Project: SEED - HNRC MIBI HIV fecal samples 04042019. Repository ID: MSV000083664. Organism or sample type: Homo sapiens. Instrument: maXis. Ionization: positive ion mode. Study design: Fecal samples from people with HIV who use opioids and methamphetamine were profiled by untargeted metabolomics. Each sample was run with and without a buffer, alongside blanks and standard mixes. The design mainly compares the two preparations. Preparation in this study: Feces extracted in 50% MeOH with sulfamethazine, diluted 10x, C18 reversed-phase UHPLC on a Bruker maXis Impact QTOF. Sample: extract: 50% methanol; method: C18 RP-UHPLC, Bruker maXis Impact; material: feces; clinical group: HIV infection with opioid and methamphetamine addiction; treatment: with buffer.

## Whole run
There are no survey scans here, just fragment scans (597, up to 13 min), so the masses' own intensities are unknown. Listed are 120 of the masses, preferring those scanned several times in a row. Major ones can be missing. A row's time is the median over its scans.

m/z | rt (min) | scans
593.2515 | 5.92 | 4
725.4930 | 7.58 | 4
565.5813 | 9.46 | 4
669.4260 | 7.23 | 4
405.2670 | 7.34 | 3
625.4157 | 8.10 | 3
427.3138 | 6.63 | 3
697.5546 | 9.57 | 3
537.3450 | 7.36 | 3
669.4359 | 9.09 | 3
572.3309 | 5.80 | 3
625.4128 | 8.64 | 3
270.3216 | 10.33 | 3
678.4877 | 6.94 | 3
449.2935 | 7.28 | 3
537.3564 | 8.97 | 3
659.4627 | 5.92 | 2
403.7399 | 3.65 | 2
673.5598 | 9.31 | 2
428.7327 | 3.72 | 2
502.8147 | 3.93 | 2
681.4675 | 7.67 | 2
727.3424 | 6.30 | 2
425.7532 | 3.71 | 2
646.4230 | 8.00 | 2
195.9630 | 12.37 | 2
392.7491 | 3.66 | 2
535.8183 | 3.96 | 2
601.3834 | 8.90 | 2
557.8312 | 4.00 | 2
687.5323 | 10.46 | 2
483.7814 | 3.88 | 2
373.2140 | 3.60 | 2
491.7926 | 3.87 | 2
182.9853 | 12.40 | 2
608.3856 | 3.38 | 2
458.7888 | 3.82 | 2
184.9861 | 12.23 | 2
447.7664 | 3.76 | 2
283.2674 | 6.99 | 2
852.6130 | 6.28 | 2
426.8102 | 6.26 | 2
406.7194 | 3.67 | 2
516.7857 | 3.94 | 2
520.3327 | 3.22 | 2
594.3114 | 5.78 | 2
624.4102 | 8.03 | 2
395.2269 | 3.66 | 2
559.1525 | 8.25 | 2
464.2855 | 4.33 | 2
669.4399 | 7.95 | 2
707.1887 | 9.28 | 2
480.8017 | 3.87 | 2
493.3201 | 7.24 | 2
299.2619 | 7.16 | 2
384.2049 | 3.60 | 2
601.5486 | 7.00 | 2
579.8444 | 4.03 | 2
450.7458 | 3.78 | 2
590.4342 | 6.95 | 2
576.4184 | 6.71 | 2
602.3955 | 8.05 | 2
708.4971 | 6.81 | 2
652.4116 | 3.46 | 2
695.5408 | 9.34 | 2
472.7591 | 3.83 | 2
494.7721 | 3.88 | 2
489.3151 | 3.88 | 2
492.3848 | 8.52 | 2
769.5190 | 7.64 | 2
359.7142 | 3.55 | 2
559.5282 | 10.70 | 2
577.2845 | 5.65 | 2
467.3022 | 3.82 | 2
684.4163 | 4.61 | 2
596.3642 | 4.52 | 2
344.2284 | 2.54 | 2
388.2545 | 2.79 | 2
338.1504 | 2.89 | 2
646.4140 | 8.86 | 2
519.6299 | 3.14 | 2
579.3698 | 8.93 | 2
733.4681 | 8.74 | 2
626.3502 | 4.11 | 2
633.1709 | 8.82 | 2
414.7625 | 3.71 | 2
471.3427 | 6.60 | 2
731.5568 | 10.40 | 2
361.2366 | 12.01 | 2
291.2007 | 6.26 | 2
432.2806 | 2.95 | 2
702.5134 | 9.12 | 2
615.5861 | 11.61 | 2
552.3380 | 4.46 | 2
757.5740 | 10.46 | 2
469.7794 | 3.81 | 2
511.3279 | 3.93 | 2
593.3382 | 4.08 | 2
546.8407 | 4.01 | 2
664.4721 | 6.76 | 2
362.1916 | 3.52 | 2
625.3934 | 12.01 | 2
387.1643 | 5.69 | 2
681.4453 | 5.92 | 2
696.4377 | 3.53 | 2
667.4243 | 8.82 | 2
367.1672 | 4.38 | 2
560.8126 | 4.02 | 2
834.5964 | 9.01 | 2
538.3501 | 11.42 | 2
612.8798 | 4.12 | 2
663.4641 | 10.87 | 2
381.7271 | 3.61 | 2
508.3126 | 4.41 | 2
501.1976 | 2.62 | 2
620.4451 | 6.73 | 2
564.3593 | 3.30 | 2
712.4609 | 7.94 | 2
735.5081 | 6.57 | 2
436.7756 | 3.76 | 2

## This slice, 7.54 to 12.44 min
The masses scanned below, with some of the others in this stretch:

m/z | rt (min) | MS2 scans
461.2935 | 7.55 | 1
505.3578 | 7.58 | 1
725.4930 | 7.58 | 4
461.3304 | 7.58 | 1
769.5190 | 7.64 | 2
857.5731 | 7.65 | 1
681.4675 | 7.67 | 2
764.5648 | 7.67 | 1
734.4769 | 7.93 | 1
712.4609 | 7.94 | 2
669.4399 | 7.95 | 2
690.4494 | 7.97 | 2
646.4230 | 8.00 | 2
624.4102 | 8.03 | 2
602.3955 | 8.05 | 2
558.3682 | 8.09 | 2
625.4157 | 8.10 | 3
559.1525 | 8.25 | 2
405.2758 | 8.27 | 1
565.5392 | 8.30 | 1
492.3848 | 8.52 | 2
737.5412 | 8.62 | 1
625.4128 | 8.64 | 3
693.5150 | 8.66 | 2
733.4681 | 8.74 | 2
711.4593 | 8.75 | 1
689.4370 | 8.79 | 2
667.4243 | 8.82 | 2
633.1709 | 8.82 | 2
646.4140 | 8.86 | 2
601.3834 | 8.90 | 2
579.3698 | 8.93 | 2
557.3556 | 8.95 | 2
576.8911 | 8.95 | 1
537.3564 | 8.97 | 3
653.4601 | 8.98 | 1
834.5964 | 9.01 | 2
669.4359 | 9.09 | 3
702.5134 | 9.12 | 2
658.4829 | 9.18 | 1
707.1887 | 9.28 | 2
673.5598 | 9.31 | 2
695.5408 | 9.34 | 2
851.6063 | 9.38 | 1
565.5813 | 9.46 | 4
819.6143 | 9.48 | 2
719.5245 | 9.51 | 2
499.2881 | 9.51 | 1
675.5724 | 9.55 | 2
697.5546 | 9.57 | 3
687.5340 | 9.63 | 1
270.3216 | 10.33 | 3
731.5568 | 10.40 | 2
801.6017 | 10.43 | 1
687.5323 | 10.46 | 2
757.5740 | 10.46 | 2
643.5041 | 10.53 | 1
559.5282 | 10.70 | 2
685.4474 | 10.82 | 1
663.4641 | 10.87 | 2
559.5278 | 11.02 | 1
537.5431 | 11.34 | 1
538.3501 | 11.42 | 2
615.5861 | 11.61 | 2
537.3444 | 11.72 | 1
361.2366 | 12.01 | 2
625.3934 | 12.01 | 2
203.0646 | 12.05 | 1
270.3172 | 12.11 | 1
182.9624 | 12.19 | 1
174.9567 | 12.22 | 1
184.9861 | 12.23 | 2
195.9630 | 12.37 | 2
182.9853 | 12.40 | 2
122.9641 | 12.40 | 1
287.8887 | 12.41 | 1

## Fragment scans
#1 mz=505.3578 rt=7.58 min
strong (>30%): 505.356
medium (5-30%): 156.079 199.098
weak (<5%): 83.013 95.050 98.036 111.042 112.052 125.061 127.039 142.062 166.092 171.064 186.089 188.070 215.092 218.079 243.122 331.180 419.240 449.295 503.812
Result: Neutral losses: C4H8 to 449.295. By mass alone: 95.050 C6H7O+, 83.013 C4H3O2+.

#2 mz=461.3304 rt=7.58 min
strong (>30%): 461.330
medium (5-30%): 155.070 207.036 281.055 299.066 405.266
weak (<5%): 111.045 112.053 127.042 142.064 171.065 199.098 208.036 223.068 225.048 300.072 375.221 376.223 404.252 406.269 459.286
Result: Neutral losses: C4H8 to 405.266. By mass alone: 111.045 C6H7O2+.

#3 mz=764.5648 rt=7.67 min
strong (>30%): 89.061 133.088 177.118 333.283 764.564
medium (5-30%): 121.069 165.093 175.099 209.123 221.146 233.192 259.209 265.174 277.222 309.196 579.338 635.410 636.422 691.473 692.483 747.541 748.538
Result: Neutral losses: NH3 to 747.541.

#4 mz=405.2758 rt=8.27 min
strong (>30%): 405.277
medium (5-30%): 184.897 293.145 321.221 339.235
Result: C23H37N2O4+; most likely C23H36N2O4 as [M+H]+. No structure assigned.

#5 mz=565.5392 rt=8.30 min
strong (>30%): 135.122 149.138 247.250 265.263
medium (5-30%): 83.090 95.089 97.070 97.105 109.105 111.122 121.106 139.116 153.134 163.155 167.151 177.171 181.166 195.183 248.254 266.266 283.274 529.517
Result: Neutral losses: 2 H2O to 529.517. By mass alone: 163.155 C6H19N4O+.

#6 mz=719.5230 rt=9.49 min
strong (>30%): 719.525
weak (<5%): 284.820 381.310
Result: Tentative composition C44H72NaO6+. This ion alone may not settle the call.

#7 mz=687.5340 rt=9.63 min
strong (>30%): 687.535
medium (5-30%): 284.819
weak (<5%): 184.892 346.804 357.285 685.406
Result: Reads as inorganic or metal-containing ion.

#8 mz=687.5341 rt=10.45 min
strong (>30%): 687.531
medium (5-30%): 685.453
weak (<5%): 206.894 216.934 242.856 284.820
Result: Reads as inorganic or metal-containing ion.

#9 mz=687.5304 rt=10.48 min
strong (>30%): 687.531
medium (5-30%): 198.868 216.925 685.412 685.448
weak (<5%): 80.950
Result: Tentative composition C44H72NaO4+. This ion alone may not settle the call.

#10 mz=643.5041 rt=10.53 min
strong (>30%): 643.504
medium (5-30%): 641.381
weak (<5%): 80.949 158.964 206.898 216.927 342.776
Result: Reads as inorganic or metal-containing ion.

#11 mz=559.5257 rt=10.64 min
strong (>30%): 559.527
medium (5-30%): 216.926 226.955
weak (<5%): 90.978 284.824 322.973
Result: Reads as inorganic or metal-containing ion.

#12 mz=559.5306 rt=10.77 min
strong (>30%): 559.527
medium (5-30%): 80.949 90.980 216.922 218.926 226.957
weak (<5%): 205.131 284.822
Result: Reads as inorganic or metal-containing ion.

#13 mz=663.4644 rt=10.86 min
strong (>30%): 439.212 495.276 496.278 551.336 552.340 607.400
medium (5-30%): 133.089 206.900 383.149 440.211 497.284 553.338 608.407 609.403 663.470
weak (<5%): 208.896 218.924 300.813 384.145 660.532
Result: Neutral losses: C4H8 to 607.400. Tentative formulas, best first: C42H63O6+ 0.18.

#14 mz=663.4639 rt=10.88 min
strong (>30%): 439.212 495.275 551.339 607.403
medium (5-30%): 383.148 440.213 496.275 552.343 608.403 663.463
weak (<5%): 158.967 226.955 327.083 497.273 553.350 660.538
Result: Neutral losses: C4H8 to 607.403. Tentative formulas, best first: C42H63O6+ 0.35.

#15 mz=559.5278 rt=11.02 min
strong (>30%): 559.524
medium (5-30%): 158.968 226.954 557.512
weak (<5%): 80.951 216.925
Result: Reads as inorganic or metal-containing ion.

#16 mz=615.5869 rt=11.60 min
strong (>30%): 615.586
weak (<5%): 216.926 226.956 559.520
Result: Reads as inorganic or metal-containing ion.

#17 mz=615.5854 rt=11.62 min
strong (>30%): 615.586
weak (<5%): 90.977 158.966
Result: Reads as inorganic or metal-containing ion. This scan alone may not settle the call.

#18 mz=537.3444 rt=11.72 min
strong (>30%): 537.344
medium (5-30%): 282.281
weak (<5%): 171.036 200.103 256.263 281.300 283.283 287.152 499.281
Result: Tentative composition C30H49O8+. This scan alone may not settle the call.

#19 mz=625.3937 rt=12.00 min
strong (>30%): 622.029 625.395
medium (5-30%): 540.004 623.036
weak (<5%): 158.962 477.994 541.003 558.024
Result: Ion formula C32H58NaO10+; adduct and structure open. This ion alone may not settle the call.

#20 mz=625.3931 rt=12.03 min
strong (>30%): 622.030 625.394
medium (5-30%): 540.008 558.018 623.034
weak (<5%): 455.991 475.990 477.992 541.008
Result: Tentative composition C32H58NaO10+. This ion alone may not settle the call. Much of the strong signal is not assigned to this ion.

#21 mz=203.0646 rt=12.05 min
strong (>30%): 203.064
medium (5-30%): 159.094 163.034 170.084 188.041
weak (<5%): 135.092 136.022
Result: C11H11N2S+; most likely C11H10N2S as [M+H]+. No structure assigned. Likely class: Benzimidazoles.
Candidates, with the chance of each: 1,6-dimethyl-[1,3]thiazolo[3,2-a]benzimidazole, Cc1ccc2c(c1)nc1scc(C)n12 as [M+H]+ (27%) | 1,4-dimethyl-[1,3]thiazolo[3,2-a]benzimidazol-4-ium, Cc1csc2n1c1ccccc1[n+]2C as [M]+ (15%) | Cc1ccc2nc3scc(C)n3c2c1 as [M+H]+ (in silico) (10%) | not listed (48%)
Peak assignments: m/z 136.022 C7H6NS+ | m/z 170.084 C11H10N2+• | m/z 188.041 C10H8N2S+• | m/z 203.064 C11H11N2S+ precursor

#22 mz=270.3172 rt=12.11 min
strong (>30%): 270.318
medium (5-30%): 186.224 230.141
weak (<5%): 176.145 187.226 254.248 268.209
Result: Ion formula C18H40N+; adduct and structure open. This scan alone may not settle the call.

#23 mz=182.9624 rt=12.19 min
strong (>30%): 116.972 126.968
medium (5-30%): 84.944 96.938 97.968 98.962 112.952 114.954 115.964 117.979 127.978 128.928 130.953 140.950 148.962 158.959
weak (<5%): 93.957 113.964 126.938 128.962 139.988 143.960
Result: Reads as inorganic or metal-containing ion.

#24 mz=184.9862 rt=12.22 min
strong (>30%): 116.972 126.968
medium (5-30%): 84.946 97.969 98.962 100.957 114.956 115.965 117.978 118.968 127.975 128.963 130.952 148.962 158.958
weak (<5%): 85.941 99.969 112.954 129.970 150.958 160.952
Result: Reads as inorganic or metal-containing ion.

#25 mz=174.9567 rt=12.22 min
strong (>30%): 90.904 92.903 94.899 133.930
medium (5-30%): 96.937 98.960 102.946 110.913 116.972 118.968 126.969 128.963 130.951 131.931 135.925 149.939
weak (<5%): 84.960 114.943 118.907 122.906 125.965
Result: Reads as inorganic or metal-containing ion.

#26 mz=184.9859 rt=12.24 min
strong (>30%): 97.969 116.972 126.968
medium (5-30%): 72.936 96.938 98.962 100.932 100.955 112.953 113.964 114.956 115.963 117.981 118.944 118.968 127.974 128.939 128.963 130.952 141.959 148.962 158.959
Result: Reads as inorganic or metal-containing ion.

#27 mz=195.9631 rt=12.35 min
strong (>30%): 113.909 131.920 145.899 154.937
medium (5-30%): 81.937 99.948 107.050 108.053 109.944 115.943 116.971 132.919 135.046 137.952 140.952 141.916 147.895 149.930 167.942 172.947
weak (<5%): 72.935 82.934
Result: Reads as inorganic or metal-containing ion.

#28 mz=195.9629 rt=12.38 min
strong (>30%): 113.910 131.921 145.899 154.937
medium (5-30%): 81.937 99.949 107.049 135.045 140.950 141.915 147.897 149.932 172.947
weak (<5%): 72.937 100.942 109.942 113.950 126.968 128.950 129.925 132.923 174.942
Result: Reads as inorganic or metal-containing ion.

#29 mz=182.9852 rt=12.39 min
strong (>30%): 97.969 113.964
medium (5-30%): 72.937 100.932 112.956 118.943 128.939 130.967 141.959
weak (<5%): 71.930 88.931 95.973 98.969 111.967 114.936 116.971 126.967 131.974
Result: Reads as inorganic or metal-containing ion.

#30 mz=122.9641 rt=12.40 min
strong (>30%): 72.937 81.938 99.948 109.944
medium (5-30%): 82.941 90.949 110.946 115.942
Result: Reads as inorganic or metal-containing ion.

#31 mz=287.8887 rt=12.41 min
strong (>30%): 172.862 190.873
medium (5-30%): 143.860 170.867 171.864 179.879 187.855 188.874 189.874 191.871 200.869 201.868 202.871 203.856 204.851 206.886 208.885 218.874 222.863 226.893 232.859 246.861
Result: Reads as inorganic or metal-containing ion.

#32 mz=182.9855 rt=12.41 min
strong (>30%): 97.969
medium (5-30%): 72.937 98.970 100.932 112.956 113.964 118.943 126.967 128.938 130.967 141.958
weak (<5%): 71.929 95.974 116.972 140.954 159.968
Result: Reads as inorganic or metal-containing ion.

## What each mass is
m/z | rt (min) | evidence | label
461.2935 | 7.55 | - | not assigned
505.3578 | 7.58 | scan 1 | not assigned
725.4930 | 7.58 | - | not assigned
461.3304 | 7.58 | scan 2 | not assigned
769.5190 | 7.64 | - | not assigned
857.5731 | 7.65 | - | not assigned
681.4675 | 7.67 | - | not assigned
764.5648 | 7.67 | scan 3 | not assigned
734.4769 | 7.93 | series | probably a PEG-type polymer or detergent, one of a series 44.026 Da apart in neutral mass
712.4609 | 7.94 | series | probably a PEG-type polymer or detergent, one of a series 44.026 Da apart in neutral mass
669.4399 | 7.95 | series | probably a PEG-type polymer or detergent, one of a series 44.026 Da apart in neutral mass
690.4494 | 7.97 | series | probably a PEG-type polymer or detergent, one of a series 44.026 Da apart in neutral mass
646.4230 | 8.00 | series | probably a PEG-type polymer or detergent, one of a series 44.026 Da apart in neutral mass
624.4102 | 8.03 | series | probably a PEG-type polymer or detergent, one of a series 44.026 Da apart in neutral mass
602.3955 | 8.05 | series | probably a PEG-type polymer or detergent, one of a series 44.026 Da apart in neutral mass
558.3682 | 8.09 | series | probably a PEG-type polymer or detergent, one of a series 44.026 Da apart in neutral mass
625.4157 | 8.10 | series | probably a PEG-type polymer or detergent, one of a series 44.026 Da apart in neutral mass
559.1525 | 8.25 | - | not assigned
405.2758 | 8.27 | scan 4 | probably C23H36N2O4 [M+H]+
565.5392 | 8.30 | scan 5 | not assigned
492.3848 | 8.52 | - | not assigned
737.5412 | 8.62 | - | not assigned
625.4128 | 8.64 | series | probably a PEG-type polymer or detergent, one of a series 44.026 Da apart in neutral mass
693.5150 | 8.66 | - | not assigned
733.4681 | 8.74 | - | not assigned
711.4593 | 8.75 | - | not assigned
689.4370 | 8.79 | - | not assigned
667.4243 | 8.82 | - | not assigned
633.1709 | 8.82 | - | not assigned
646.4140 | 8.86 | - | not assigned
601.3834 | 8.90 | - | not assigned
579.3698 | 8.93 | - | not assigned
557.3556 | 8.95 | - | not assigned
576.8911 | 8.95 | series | probably a PEG-type polymer or detergent, one of a series 44.026 Da apart in neutral mass
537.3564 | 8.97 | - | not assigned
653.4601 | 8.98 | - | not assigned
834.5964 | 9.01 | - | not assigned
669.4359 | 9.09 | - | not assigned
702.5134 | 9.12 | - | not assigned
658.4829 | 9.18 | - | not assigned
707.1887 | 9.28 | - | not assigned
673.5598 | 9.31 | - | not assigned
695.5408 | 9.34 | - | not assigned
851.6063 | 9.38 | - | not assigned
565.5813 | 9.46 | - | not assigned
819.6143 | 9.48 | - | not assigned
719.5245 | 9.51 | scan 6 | tentatively C44H72NaO6+
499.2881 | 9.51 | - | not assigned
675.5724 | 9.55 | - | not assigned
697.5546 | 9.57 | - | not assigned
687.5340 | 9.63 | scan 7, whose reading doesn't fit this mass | not assigned
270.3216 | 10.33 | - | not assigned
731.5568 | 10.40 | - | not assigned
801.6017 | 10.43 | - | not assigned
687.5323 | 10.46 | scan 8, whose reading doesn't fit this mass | not assigned
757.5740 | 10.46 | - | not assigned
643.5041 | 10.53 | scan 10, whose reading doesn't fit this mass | not assigned
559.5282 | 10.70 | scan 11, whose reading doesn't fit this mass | not assigned
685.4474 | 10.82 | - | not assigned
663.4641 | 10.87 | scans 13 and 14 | not assigned
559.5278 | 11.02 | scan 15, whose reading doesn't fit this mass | not assigned
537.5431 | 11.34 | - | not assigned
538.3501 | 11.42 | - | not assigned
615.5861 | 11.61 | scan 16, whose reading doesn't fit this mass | not assigned
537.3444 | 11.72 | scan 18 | tentatively C30H49O8+
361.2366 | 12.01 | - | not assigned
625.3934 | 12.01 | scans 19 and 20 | probably C32H58NaO10+
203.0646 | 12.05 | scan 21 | probably C11H10N2S [M+H]+
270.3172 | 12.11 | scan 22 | probably C18H40N+
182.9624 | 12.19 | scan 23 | probably an inorganic or metal-containing ion
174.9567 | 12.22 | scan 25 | probably an inorganic or metal-containing ion
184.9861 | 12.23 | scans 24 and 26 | probably an inorganic or metal-containing ion
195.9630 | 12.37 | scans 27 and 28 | probably an inorganic or metal-containing ion
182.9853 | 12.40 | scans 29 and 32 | probably an inorganic or metal-containing ion
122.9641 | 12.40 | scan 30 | probably an inorganic or metal-containing ion
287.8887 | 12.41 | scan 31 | probably an inorganic or metal-containing ion